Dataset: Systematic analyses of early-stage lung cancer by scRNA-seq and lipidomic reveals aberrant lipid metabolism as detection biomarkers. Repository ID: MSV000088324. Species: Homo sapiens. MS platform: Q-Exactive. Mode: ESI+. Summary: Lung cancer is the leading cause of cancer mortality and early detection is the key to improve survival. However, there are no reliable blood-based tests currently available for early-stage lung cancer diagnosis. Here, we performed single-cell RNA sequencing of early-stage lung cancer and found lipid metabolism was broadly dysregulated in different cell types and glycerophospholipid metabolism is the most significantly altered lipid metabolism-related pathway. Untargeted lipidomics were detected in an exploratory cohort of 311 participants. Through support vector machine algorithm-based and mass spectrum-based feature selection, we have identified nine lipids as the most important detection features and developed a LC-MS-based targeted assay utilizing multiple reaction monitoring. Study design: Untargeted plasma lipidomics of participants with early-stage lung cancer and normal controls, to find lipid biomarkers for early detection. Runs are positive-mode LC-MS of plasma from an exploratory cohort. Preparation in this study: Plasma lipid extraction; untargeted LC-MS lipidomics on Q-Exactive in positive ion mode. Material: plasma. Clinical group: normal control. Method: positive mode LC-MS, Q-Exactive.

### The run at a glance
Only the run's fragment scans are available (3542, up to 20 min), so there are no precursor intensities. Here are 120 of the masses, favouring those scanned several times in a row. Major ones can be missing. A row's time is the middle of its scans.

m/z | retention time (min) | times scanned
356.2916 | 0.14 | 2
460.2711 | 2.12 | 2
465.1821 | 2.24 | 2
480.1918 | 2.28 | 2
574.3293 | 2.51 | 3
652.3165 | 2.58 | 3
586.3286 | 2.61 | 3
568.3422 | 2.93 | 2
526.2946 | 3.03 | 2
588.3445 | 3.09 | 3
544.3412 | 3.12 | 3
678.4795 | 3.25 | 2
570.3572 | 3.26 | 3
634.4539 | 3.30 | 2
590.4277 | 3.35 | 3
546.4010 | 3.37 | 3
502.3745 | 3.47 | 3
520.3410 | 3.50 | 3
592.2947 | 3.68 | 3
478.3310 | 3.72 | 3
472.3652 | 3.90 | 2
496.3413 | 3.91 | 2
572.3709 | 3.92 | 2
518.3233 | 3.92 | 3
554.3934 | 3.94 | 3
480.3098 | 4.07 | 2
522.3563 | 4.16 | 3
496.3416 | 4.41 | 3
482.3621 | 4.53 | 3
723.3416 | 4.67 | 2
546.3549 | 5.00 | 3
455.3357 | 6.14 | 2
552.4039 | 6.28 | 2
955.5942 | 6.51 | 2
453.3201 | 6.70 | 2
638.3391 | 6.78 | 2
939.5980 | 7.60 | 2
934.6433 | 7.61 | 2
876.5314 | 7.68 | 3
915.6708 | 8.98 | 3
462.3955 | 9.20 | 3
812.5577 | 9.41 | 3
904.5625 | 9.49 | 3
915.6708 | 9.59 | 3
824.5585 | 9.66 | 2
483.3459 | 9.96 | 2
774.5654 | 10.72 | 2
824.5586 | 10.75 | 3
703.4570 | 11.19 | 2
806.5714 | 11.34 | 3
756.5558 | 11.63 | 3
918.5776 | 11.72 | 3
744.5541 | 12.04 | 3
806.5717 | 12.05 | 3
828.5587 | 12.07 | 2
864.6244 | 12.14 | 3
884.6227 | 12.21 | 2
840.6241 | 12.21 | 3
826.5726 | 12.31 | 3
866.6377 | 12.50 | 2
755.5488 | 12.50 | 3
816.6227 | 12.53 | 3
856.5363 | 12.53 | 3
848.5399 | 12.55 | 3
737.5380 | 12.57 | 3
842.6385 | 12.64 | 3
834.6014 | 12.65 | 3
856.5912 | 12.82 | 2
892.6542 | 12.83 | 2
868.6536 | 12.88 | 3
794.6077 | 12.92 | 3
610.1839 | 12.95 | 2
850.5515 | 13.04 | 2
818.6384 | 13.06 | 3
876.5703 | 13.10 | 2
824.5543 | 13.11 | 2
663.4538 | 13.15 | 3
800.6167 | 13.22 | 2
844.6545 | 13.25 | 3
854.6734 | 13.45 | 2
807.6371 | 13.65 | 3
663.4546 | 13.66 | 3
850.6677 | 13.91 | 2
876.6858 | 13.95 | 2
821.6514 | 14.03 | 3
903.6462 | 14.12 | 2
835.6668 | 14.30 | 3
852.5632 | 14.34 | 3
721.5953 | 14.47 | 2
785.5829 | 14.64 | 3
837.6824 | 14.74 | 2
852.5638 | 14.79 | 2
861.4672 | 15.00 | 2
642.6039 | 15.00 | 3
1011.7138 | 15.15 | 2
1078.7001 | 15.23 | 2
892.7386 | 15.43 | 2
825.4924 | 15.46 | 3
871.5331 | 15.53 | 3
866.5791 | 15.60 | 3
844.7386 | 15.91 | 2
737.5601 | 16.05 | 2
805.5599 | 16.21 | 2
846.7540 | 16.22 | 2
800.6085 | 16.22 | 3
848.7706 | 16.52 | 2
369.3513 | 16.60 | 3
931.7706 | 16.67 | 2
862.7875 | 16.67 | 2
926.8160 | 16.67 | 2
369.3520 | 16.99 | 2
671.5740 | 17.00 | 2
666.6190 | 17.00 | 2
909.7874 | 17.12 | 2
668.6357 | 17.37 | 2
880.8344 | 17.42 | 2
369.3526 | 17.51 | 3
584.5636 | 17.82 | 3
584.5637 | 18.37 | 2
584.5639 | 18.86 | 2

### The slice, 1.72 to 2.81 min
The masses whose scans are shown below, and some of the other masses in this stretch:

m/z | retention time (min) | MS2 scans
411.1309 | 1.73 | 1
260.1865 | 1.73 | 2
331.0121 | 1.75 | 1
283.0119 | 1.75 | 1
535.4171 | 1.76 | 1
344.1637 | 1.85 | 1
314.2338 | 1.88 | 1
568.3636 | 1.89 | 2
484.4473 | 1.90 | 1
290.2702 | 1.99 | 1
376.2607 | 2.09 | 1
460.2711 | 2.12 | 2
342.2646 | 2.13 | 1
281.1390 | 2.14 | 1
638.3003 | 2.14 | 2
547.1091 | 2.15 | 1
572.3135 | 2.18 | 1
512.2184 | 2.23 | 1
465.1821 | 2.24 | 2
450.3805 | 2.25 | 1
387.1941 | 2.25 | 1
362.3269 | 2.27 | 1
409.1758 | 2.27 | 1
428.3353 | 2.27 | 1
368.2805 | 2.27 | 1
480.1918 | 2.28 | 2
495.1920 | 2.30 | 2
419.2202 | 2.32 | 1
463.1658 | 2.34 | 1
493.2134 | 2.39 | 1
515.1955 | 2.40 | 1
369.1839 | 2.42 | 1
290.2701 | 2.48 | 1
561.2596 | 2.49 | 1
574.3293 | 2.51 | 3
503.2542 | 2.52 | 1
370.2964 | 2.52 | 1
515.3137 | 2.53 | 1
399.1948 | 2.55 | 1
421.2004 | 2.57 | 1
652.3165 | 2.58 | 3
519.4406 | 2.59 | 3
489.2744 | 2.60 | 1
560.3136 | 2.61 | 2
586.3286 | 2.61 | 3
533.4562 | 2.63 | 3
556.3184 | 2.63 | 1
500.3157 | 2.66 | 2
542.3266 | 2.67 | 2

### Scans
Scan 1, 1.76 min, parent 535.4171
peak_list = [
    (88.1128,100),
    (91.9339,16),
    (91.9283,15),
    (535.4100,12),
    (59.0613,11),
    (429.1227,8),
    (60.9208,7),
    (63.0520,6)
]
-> By mass alone: 88.1128 C5H14N+, 59.0613 C2H7N2+.

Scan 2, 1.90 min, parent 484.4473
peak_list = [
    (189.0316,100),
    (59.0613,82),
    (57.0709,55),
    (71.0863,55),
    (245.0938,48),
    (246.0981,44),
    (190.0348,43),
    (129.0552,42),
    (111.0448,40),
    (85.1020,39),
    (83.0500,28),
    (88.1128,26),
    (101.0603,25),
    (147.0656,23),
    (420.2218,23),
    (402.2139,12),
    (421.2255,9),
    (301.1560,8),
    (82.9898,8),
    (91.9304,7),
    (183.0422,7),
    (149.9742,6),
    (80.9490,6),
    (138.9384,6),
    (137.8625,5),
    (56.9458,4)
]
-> Ion formula probably C30H59O4+. The selected precursor is its M+1 isotope peak.

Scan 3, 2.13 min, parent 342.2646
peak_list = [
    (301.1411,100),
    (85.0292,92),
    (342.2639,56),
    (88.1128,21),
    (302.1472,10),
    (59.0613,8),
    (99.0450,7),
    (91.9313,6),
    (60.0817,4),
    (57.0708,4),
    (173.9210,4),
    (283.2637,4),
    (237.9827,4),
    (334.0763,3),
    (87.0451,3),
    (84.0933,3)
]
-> Ion formula probably C19H36NO4+.
Fragment ions:
  60.0817 C3H10N+
  85.0292 C4H5O2+
  88.1128 C5H14N+
  99.0450 C5H7O2+
  342.2639 C19H36NO4+ (precursor)

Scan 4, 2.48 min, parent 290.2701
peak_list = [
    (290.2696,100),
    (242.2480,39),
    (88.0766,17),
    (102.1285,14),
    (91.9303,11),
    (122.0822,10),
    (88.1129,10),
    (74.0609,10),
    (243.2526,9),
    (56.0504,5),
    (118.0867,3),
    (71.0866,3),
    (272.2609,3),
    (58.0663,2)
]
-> Likely formula C16H35NO3 ([M+H]+, ion C16H36NO3+). Class: Organonitrogen compounds.
Fragment ions:
  56.0504 C3H6N+
  58.0663 C3H8N+
  71.0866 C5H11+
  74.0609 C3H8NO+
  88.0766 C4H10NO+
  88.1129 C5H14N+
  102.1285 C6H16N+
  118.0867 C5H12NO2+
  122.0822 C4H12NO3+
  242.2480 C15H32NO+
  272.2609 C16H34NO2+
  290.2696 C16H36NO3+ (precursor)
Ranked candidates for C16H35NO3 [M+H]+:
  N,N-bis(2-hydroxyethyl)dodecan-1-amine oxide, CCCCCCCCCCCC[N+]([O-])(CCO)CCO: 0.46
  none of these: 0.54

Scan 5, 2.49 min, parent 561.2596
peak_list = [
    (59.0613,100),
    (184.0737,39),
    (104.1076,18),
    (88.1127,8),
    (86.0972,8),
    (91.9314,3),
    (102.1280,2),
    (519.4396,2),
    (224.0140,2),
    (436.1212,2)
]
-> By mass alone: 104.1076 C5H14NO+, 88.1127 C5H14N+, 86.0972 C5H12N+, 59.0613 C2H7N2+. Possible markers: 104.1076 (choline).

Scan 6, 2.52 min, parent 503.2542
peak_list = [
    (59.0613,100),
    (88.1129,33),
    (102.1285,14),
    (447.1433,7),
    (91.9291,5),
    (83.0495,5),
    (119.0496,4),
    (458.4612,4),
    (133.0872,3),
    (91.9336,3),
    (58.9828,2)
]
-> By mass alone: 102.1285 C6H16N+, 88.1129 C5H14N+, 59.0613 C2H7N2+. Candidate ion formulas, none certain: C30H35N2O5+, score 0.11.

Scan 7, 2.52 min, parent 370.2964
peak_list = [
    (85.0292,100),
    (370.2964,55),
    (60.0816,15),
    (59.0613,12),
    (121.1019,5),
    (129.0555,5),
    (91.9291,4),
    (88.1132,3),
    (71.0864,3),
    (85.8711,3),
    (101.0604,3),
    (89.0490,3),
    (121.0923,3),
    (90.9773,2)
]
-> Likely formula C21H40NO4 ([M]+, ion C21H40NO4+). Class: Fatty Acyls.
Fragment ions:
  60.0816 C3H10N+
  85.0292 C4H5O2+
  121.1019 C9H13+
  129.0555 C6H9O3+
  370.2964 C21H40NO4+ (precursor)

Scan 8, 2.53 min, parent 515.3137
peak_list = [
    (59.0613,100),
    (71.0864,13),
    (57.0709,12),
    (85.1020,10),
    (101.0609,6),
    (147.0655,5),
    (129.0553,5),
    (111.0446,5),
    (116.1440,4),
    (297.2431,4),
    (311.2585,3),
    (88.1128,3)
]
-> By mass alone: 101.0609 C5H9O2+, 85.1020 C6H13+, 71.0864 C5H11+, 59.0613 C2H7N2+, 57.0709 C4H9+. Candidate ion formulas, none certain: C29H43N2O6+, score 0.24.

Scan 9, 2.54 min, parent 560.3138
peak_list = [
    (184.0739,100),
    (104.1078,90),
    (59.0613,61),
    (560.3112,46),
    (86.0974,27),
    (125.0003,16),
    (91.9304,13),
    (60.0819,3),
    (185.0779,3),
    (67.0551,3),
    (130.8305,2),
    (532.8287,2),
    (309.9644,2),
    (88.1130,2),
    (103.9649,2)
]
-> By mass alone: 104.1078 C5H14NO+, 86.0974 C5H12N+, 59.0613 C2H7N2+. Possible markers: 104.1078 (choline).

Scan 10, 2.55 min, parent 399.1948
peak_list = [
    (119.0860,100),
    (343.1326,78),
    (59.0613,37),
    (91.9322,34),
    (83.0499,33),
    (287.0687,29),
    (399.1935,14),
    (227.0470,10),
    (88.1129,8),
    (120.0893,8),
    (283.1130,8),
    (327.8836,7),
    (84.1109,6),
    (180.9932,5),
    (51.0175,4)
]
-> Neutral losses: C4H8 to 343.1326. By mass alone: 119.0860 C9H11+, 88.1129 C5H14N+, 59.0613 C2H7N2+. Candidate ion formulas, none certain: C22H27N2O5+, score 0.10.

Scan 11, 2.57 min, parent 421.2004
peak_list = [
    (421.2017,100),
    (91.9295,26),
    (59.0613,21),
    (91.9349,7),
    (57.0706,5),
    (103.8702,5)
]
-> By mass alone: 59.0613 C2H7N2+, 57.0706 C4H9+.

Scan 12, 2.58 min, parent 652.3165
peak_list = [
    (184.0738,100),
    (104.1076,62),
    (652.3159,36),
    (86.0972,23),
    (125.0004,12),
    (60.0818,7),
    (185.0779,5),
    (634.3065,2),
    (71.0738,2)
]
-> By mass alone: 104.1076 C5H14NO+, 86.0972 C5H12N+, 60.0818 C3H10N+. Possible markers: 104.1076 (choline).

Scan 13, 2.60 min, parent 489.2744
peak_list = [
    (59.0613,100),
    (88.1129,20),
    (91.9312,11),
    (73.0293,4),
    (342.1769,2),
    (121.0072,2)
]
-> By mass alone: 88.1129 C5H14N+, 59.0613 C2H7N2+.

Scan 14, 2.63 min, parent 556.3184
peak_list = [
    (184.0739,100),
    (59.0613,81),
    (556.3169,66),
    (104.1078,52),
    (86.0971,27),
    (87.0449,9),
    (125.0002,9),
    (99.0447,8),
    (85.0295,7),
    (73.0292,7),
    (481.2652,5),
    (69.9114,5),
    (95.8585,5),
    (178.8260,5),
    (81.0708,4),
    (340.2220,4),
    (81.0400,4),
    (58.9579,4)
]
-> By mass alone: 104.1078 C5H14NO+, 87.0449 C4H7O2+, 86.0971 C5H12N+, 85.0295 C4H5O2+, 73.0292 C3H5O2+, 59.0613 C2H7N2+. Possible markers: 104.1078 (choline).

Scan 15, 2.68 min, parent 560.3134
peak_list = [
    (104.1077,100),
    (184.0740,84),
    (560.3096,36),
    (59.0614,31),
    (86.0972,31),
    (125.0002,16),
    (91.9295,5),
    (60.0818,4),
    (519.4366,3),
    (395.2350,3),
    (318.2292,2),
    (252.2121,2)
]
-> By mass alone: 104.1077 C5H14NO+, 86.0972 C5H12N+, 59.0614 C2H7N2+. Possible markers: 104.1077 (choline).

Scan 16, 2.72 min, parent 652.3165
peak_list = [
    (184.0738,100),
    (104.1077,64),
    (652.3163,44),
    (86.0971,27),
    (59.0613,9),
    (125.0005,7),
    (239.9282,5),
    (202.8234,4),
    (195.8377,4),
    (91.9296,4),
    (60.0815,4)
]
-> By mass alone: 104.1077 C5H14NO+, 86.0971 C5H12N+, 59.0613 C2H7N2+. Possible markers: 104.1077 (choline).

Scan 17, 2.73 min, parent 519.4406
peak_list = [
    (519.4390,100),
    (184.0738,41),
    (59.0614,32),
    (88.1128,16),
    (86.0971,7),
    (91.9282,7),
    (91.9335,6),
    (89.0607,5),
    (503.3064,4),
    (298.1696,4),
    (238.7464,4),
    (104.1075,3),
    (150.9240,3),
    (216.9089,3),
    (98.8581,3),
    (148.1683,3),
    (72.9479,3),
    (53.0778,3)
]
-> By mass alone: 104.1075 C5H14NO+, 89.0607 C4H9O2+, 88.1128 C5H14N+, 86.0971 C5H12N+, 59.0614 C2H7N2+.

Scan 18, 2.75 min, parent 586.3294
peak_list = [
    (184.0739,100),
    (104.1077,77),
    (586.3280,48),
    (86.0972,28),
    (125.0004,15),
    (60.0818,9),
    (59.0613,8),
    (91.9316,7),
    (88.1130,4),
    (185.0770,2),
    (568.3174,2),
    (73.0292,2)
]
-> By mass alone: 104.1077 C5H14NO+, 86.0972 C5H12N+, 60.0818 C3H10N+, 59.0613 C2H7N2+. Possible markers: 104.1077 (choline).

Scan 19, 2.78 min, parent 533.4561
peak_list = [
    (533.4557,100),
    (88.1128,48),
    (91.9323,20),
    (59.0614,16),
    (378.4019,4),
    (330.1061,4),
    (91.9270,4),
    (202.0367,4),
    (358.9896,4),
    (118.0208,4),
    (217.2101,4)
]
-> Ion formula probably C32H62NaO4+. This ion alone may not settle the call.

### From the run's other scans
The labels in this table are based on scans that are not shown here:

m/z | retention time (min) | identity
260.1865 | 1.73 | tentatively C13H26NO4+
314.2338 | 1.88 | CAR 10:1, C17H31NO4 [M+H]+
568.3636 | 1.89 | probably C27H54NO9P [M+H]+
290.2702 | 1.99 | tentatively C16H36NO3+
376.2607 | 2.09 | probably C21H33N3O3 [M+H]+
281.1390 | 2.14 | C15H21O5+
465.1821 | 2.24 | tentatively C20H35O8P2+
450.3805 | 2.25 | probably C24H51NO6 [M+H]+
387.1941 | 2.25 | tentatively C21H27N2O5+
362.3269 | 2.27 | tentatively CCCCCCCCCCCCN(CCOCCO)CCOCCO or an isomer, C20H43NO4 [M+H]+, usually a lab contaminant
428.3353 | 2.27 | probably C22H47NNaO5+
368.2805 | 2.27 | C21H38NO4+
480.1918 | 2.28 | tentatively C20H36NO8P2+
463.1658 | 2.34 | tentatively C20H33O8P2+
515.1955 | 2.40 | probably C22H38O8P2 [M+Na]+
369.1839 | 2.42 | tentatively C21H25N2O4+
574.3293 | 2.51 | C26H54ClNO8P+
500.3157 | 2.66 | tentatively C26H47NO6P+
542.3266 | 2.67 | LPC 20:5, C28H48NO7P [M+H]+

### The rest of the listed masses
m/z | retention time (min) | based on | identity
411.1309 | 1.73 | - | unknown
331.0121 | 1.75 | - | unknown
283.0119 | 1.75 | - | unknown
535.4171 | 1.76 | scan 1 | unknown
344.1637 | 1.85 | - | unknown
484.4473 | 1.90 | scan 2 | perhaps an isotope peak of C30H59O4+
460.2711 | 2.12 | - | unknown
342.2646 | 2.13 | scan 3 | tentatively C19H36NO4+
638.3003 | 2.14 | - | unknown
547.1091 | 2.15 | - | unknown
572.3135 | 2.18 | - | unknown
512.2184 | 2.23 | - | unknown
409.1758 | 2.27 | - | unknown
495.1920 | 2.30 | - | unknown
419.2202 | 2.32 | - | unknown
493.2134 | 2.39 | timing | probably [M+H]+ of the molecule that gives 515.1955 (C22H38O8P2)
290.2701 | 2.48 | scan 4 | probably C16H35NO3 [M+H]+
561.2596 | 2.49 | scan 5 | unknown
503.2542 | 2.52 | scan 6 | unknown
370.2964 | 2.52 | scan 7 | probably C21H40NO4 [M]+
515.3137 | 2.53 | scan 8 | unknown
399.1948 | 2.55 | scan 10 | unknown
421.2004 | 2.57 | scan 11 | unknown
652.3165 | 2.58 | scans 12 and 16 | unknown
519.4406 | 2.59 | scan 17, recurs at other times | unknown (perhaps background, or a peak's tail)
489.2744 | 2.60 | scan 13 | unknown
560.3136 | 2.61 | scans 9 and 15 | unknown
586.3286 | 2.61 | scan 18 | unknown
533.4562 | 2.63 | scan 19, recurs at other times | tentatively C32H62NaO4+ (perhaps background, or a peak's tail)
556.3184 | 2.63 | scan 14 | unknown

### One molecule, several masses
- At 2.40 min, 2 masses probably come from one molecule, C22H38O8P2: 515.1955 [M+Na]+ and 493.2134 [M+H]+.